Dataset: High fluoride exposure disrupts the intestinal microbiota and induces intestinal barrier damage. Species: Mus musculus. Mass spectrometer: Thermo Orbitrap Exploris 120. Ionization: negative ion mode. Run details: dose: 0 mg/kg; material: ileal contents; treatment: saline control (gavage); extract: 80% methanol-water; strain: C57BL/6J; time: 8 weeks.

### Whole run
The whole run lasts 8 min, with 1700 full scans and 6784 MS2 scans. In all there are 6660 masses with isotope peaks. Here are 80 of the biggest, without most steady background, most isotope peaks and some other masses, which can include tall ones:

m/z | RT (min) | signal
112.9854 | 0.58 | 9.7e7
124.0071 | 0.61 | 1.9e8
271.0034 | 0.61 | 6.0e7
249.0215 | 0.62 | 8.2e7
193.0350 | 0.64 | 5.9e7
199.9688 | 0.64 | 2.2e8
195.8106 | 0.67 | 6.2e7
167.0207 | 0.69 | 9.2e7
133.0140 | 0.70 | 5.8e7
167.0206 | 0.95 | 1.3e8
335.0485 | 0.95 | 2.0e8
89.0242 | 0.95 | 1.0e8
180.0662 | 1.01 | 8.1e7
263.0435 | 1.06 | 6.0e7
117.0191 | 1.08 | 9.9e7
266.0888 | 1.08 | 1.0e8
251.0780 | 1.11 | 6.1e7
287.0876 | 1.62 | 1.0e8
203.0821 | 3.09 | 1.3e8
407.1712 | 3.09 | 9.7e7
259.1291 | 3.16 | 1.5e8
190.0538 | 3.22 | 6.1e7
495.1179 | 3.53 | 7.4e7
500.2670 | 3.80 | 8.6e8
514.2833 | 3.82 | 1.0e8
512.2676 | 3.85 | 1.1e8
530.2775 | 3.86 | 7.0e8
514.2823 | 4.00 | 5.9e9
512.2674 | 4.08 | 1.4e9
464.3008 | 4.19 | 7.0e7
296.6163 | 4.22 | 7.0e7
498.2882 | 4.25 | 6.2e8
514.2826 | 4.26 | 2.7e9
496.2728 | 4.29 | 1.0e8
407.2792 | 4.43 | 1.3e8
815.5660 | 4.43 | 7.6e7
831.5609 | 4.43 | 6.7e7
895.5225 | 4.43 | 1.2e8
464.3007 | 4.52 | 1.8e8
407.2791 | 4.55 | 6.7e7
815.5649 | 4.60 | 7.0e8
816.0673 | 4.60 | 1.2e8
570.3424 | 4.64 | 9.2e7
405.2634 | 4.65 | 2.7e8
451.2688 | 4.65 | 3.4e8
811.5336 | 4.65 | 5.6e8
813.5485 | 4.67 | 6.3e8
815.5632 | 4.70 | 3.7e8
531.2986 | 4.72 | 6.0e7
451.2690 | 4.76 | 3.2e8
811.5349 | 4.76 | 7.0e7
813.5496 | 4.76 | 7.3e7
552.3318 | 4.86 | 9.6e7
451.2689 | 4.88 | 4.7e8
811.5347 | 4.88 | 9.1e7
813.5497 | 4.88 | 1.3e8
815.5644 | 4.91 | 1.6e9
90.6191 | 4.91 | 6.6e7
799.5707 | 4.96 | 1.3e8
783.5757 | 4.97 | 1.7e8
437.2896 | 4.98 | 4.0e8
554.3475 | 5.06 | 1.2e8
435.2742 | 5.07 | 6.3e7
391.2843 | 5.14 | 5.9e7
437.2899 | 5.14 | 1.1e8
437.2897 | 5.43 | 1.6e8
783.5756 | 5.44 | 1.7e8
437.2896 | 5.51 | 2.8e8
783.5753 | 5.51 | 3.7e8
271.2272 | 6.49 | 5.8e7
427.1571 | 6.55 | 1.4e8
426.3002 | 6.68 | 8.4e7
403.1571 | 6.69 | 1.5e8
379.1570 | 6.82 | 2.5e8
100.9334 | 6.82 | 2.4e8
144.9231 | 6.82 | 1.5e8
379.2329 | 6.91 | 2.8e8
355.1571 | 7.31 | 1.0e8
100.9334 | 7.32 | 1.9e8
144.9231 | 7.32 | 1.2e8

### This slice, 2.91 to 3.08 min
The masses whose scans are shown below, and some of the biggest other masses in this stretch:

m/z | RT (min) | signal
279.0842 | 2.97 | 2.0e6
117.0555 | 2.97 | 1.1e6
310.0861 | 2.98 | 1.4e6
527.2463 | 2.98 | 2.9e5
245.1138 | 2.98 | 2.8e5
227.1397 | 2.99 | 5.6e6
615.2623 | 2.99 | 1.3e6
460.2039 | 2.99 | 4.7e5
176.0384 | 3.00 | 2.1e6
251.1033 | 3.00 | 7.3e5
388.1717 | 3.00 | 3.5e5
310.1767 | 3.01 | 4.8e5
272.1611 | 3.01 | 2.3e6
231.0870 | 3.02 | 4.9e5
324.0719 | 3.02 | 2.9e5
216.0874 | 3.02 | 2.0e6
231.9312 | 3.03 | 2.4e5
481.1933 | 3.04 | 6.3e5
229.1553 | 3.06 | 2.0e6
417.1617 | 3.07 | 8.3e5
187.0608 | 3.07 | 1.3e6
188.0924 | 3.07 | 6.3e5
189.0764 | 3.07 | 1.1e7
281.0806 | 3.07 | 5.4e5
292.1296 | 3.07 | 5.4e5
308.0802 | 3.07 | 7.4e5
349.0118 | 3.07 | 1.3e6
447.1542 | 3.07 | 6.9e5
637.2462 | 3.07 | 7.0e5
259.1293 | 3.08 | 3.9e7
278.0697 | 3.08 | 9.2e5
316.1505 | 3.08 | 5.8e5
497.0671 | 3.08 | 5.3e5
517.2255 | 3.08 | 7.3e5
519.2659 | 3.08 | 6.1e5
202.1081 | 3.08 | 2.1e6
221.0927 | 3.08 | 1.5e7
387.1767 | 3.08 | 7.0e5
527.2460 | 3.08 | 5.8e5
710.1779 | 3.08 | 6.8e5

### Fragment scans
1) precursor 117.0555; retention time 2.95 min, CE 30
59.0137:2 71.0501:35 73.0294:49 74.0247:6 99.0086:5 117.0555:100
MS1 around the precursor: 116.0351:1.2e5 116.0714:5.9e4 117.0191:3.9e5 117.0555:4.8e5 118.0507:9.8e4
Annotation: The ion is C5H9O3-.
Assigned peaks:
  59.0137 = C2H3O2- (loss of C3H6O)
  71.0501 = C4H7O- (loss of CH2O2)
  73.0294 = C3H5O2- (loss of C2H4O)
  117.0555 = C5H9O3- precursor

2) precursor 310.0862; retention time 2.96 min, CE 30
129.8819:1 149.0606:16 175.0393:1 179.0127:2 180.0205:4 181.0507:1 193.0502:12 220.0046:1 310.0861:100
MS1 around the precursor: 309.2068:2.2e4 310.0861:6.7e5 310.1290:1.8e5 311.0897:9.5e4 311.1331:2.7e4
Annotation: [M-H]- of C13H17N3O4S; best candidate, uncertain: NC(Cc1c[nH]c2ccccc12)C(=O)NCCS(=O)(=O)O. Class: Carboxylic acids and derivatives.
Chance of each structure for C13H17N3O4S [M-H]-:
  NC(Cc1c[nH]c2ccccc12)C(=O)NCCS(=O)(=O)O 0.56
  none of these 0.44
Assigned peaks:
  149.0606 = C9H9O2-
  175.0393 = C10H7O3-
  181.0507 = C9H9O4-
  193.0502 = C10H9O4-
  310.0861 = C13H16N3O4S- precursor

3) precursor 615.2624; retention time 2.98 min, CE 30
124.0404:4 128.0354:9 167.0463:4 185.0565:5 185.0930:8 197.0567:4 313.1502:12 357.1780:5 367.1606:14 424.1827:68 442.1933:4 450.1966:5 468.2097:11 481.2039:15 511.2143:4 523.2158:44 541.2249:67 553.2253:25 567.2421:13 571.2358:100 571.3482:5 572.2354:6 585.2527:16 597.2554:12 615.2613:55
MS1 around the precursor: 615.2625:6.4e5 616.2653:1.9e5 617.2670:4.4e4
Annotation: The ion is C25H39N6O12-.
Assigned peaks:
  124.0404 = C6H6NO2-
  128.0354 = C5H6NO3-
  167.0463 = C7H7N2O3-
  185.0565 = C7H9N2O4-
  185.0930 = C8H13N2O3-
  357.1780 = C15H25N4O6-
  450.1966 = C19H32NO11-
  468.2097 = C20H30N5O8-
  511.2143 = C21H31N6O9-
  541.2249 = C22H33N6O10- (loss of C3H6O2)
  553.2253 = C23H33N6O10- (loss of C2H6O2)
  567.2421 = C24H35N6O10- (loss of CH4O2)
  571.2358 = C23H35N6O11- (loss of C2H4O)
  585.2527 = C24H37N6O11- (loss of CH2O)
  615.2613 = C25H39N6O12- precursor

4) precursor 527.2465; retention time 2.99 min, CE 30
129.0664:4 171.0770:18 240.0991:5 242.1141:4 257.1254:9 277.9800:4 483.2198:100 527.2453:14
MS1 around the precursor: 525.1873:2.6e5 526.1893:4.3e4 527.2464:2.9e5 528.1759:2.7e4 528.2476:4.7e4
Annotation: Likely formula C22H36N6O9 ([M-H]-, ion C22H35N6O9-). Class: Polypeptides.
Assigned peaks:
  129.0664 = C5H9N2O2-
  171.0770 = C7H11N2O3-
  240.0991 = C10H14N3O4-
  242.1141 = C10H16N3O4-
  257.1254 = C10H17N4O4-
  483.2198 = C20H31N6O8- (loss of C2H4O)
  527.2453 = C22H35N6O9- precursor

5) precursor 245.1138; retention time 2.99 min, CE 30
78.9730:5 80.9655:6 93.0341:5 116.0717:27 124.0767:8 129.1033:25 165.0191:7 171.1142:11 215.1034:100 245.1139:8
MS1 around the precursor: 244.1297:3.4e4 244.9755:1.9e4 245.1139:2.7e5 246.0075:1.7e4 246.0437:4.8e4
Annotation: Likely formula C10H18N2O5 ([M-H]-, ion C10H17N2O5-).
Chance of each structure for C10H18N2O5 [M-H]-:
  CC(=O)NC(CO)C(=O)NC(C(=O)O)C(C)C (in silico) 0.19
  none of these 0.81
Assigned peaks:
  93.0341 = C6H5O-
  116.0717 = C5H10NO2-
  124.0767 = C7H10NO-
  129.1033 = C6H13N2O-
  171.1142 = C8H15N2O2- (loss of C2H2O3)
  215.1034 = C9H15N2O4- (loss of CH2O)
  245.1139 = C10H17N2O5- precursor

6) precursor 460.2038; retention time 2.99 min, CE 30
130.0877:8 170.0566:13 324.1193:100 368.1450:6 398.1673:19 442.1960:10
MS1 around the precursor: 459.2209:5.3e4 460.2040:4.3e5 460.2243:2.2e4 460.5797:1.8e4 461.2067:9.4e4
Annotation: Likely formula C18H31N5O9 ([M-H]-, ion C18H30N5O9-).
Assigned peaks:
  130.0877 = C6H12NO2-
  170.0566 = C6H8N3O3-
  324.1193 = C14H18N3O6-
  368.1450 = C16H22N3O7- (loss of C2H8N2O2)
  398.1673 = C16H24N5O7- (loss of C2H6O2)

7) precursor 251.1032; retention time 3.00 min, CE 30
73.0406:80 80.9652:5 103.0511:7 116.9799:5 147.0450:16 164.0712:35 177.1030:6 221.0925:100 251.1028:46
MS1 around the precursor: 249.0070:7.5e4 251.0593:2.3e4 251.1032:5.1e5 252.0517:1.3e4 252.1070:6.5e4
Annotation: Likely Ser-phe, NC(CO)C(=O)NC(Cc1ccccc1)C(=O)O or a close isomer (C12H16N2O4, [M-H]-). Class: Carboxylic acids and derivatives.
Assigned peaks:
  73.0406 = C2H5N2O-
  103.0511 = C3H7N2O2-
  147.0450 = C9H7O2-
  164.0712 = C9H10NO2- (loss of C3H5NO2)
  177.1030 = C10H13N2O- (loss of C2H2O3)
  221.0925 = C11H13N2O3- (loss of CH2O)
  251.1028 = C12H15N2O4- precursor

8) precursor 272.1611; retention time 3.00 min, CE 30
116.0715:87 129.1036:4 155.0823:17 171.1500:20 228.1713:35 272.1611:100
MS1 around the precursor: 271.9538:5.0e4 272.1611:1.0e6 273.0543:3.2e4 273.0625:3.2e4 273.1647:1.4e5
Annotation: The ion is C12H22N3O4-.
Assigned peaks:
  116.0715 = C5H10NO2-
  129.1036 = C6H13N2O-
  155.0823 = C7H11N2O2-
  171.1500 = C9H19N2O-
  228.1713 = C11H22N3O2- (loss of CO2)
  272.1611 = C12H22N3O4- precursor

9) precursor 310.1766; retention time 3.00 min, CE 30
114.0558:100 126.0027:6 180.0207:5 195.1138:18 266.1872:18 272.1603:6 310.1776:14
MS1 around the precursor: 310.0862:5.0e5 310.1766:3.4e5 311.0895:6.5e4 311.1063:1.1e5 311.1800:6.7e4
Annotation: Likely formula C15H25N3O4 ([M-H]-, ion C15H24N3O4-).
Chance of each structure for C15H25N3O4 [M-H]-:
  Val-pro-pro, CC(C)C(N)C(=O)N1CCCC1C(=O)N1CCCC1C(=O)O 0.19
  CC1NC(=O)NC1CCCCCC(=O)N1CCCC1C(=O)O (in silico) 0.06
  Pro-Val-Pro, CC(C)C(NC(=O)C1CCCN1)C(=O)N1CCCC1C(=O)O 0.05
  none of these 0.70
Assigned peaks:
  114.0558 = C5H8NO2-
  195.1138 = C10H15N2O2-
  266.1872 = C14H24N3O2- (loss of CO2)
  272.1603 = C12H22N3O4- (loss of C3H2)
  310.1776 = C15H24N3O4- precursor

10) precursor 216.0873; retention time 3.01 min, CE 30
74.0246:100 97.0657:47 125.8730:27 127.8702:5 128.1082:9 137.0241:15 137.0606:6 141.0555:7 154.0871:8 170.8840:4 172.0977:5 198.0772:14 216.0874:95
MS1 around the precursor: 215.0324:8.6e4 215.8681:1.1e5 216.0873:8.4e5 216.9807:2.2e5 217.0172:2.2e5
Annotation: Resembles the [M-H]- spectrum of Adipoylglycine (O=C(O)CCCCC(=O)NCC(=O)O, m/z 202.0721); the precursor differs by +CH2. So [M-H]- of C9H15NO5. The formula is firmer than the structure.
Assigned peaks:
  74.0246 = C2H4NO2-
  97.0657 = C6H9O-
  128.1082 = C7H14NO- (loss of C2O4)
  141.0555 = C7H9O3- (loss of C2H5NO2)
  154.0871 = C8H12NO2- (loss of CH2O3)
  172.0977 = C8H14NO3- (loss of CO2)
  198.0772 = C9H12NO4- (loss of H2O)
  216.0874 = C9H14NO5- precursor

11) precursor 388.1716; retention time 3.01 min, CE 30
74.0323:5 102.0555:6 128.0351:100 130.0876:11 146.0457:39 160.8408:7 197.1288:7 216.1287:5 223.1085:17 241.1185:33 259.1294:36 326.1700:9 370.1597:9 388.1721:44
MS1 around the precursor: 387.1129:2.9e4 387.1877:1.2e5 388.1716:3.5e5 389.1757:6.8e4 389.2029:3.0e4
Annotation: The ion is C16H26N3O8-.
Assigned peaks:
  102.0555 = C4H8NO2-
  128.0351 = C5H6NO3-
  130.0876 = C6H12NO2-
  146.0457 = C5H8NO4-
  197.1288 = C10H17N2O2-
  223.1085 = C11H15N2O3-
  241.1185 = C11H17N2O4-
  259.1294 = C11H19N2O5-
  388.1721 = C16H26N3O8- precursor

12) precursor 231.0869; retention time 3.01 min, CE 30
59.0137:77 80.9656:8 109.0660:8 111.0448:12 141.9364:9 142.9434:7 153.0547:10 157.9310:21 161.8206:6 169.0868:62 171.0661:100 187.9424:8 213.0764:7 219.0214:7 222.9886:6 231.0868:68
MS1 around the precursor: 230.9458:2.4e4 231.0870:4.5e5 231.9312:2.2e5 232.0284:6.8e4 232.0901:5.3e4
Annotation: The ion is C10H15O6-.
Assigned peaks:
  59.0137 = C2H3O2-
  109.0660 = C7H9O-
  111.0448 = C6H7O2-
  153.0547 = C8H9O3- (loss of C2H6O3)
  169.0868 = C9H13O3- (loss of CH2O3)
  171.0661 = C8H11O4- (loss of C2H4O2)
  213.0764 = C10H13O5- (loss of H2O)
  231.0868 = C10H15O6- precursor

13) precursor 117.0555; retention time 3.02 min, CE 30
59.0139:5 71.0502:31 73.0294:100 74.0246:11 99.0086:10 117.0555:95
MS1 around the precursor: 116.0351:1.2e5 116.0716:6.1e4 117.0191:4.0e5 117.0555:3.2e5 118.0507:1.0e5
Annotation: The ion is C5H9O3-.
Assigned peaks:
  59.0139 = C2H3O2- (loss of C3H6O)
  71.0502 = C4H7O- (loss of CH2O2)
  73.0294 = C3H5O2- (loss of C2H4O)
  117.0555 = C5H9O3- precursor

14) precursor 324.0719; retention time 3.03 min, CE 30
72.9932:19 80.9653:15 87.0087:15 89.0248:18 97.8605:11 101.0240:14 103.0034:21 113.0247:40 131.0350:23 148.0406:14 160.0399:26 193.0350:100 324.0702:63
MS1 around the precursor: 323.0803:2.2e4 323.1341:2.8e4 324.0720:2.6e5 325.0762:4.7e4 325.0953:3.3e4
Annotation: Likely formula C14H15NO8 ([M-H]-, ion C14H14NO8-).
Assigned peaks:
  72.9932 = C2HO3-
  87.0087 = C3H3O3-
  89.0248 = C3H5O3-
  101.0240 = C4H5O3-
  103.0034 = C3H3O4-
  113.0247 = C5H5O3-
  131.0350 = C5H7O4-
  148.0406 = C8H6NO2-
  160.0399 = C9H6NO2-
  193.0350 = C6H9O7-
  324.0702 = C14H14NO8- precursor

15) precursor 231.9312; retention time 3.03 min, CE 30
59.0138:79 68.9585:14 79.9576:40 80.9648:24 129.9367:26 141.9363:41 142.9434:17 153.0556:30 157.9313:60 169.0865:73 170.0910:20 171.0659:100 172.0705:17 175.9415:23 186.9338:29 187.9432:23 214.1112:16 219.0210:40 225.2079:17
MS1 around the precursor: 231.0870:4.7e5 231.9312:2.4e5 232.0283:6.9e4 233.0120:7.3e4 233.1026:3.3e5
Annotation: Reads as inorganic or metal-containing ion.

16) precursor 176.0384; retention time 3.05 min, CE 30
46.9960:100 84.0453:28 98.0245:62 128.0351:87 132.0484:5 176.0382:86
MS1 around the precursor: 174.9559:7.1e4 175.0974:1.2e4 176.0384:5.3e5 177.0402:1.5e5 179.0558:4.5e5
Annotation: N-formyl-l-methionine, C6H11NO3S, [M-H]-, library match (level 2). SMILES CSCCC(NC=O)C(=O)O. Compound class: Organic acids and derivatives / Carboxylic acids and derivatives.
Assigned peaks:
  46.9960 = CH3S-
  84.0453 = C4H6NO- (loss of C2H4O2S)
  98.0245 = C4H4NO2- (loss of C2H6OS)
  128.0351 = C5H6NO3- (loss of CH4S)
  132.0484 = C5H10NOS- (loss of CO2)
  176.0382 = C6H10NO3S- precursor

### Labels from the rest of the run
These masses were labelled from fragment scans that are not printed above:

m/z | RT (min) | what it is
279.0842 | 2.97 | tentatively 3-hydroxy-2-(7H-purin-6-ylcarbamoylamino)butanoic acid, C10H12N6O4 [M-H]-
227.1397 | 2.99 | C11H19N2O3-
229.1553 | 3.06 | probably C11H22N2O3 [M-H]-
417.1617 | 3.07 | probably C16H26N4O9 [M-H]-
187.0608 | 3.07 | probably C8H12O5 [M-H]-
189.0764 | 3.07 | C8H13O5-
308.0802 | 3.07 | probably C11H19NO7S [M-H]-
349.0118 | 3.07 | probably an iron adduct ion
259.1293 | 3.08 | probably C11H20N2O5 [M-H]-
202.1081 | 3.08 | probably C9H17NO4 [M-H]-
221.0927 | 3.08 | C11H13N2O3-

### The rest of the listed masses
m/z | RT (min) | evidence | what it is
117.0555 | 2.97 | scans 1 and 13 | C5H9O3-
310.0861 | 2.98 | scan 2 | tentatively NC(Cc1c[nH]c2ccccc12)C(=O)NCCS(=O)(=O)O, C13H17N3O4S [M-H]-
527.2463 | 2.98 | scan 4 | probably C22H36N6O9 [M-H]-
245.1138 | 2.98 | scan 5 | probably C10H18N2O5 [M-H]-
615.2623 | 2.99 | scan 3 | C25H39N6O12-
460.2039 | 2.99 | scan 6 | probably C18H31N5O9 [M-H]-
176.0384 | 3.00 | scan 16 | putatively N-formyl-l-methionine, C6H11NO3S [M-H]-
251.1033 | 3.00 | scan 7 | likely Ser-phe or an isomer, C12H16N2O4 [M-H]-
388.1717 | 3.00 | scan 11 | C16H26N3O8-
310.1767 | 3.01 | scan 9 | probably C15H25N3O4 [M-H]-
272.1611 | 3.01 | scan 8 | C12H22N3O4-
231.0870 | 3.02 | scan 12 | C10H15O6-
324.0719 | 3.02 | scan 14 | probably C14H15NO8 [M-H]-
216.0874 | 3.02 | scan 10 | probably C9H15NO5 [M-H]-
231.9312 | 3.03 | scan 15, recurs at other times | probably an inorganic or metal-containing ion (perhaps background, or a peak's tail)
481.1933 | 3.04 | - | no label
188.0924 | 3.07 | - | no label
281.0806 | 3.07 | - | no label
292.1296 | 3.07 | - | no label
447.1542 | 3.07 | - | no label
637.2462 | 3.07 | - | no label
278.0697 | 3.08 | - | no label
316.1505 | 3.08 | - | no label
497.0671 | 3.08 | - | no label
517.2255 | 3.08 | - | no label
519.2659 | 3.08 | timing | probably [2M-H]- of the molecule that gives 259.1293 (C11H20N2O5)
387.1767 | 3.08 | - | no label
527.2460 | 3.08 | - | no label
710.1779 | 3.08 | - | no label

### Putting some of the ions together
- At 3.08 min, 2 masses probably come from one molecule, C11H20N2O5: 259.1293 [M-H]- and 519.2659 [2M-H]-.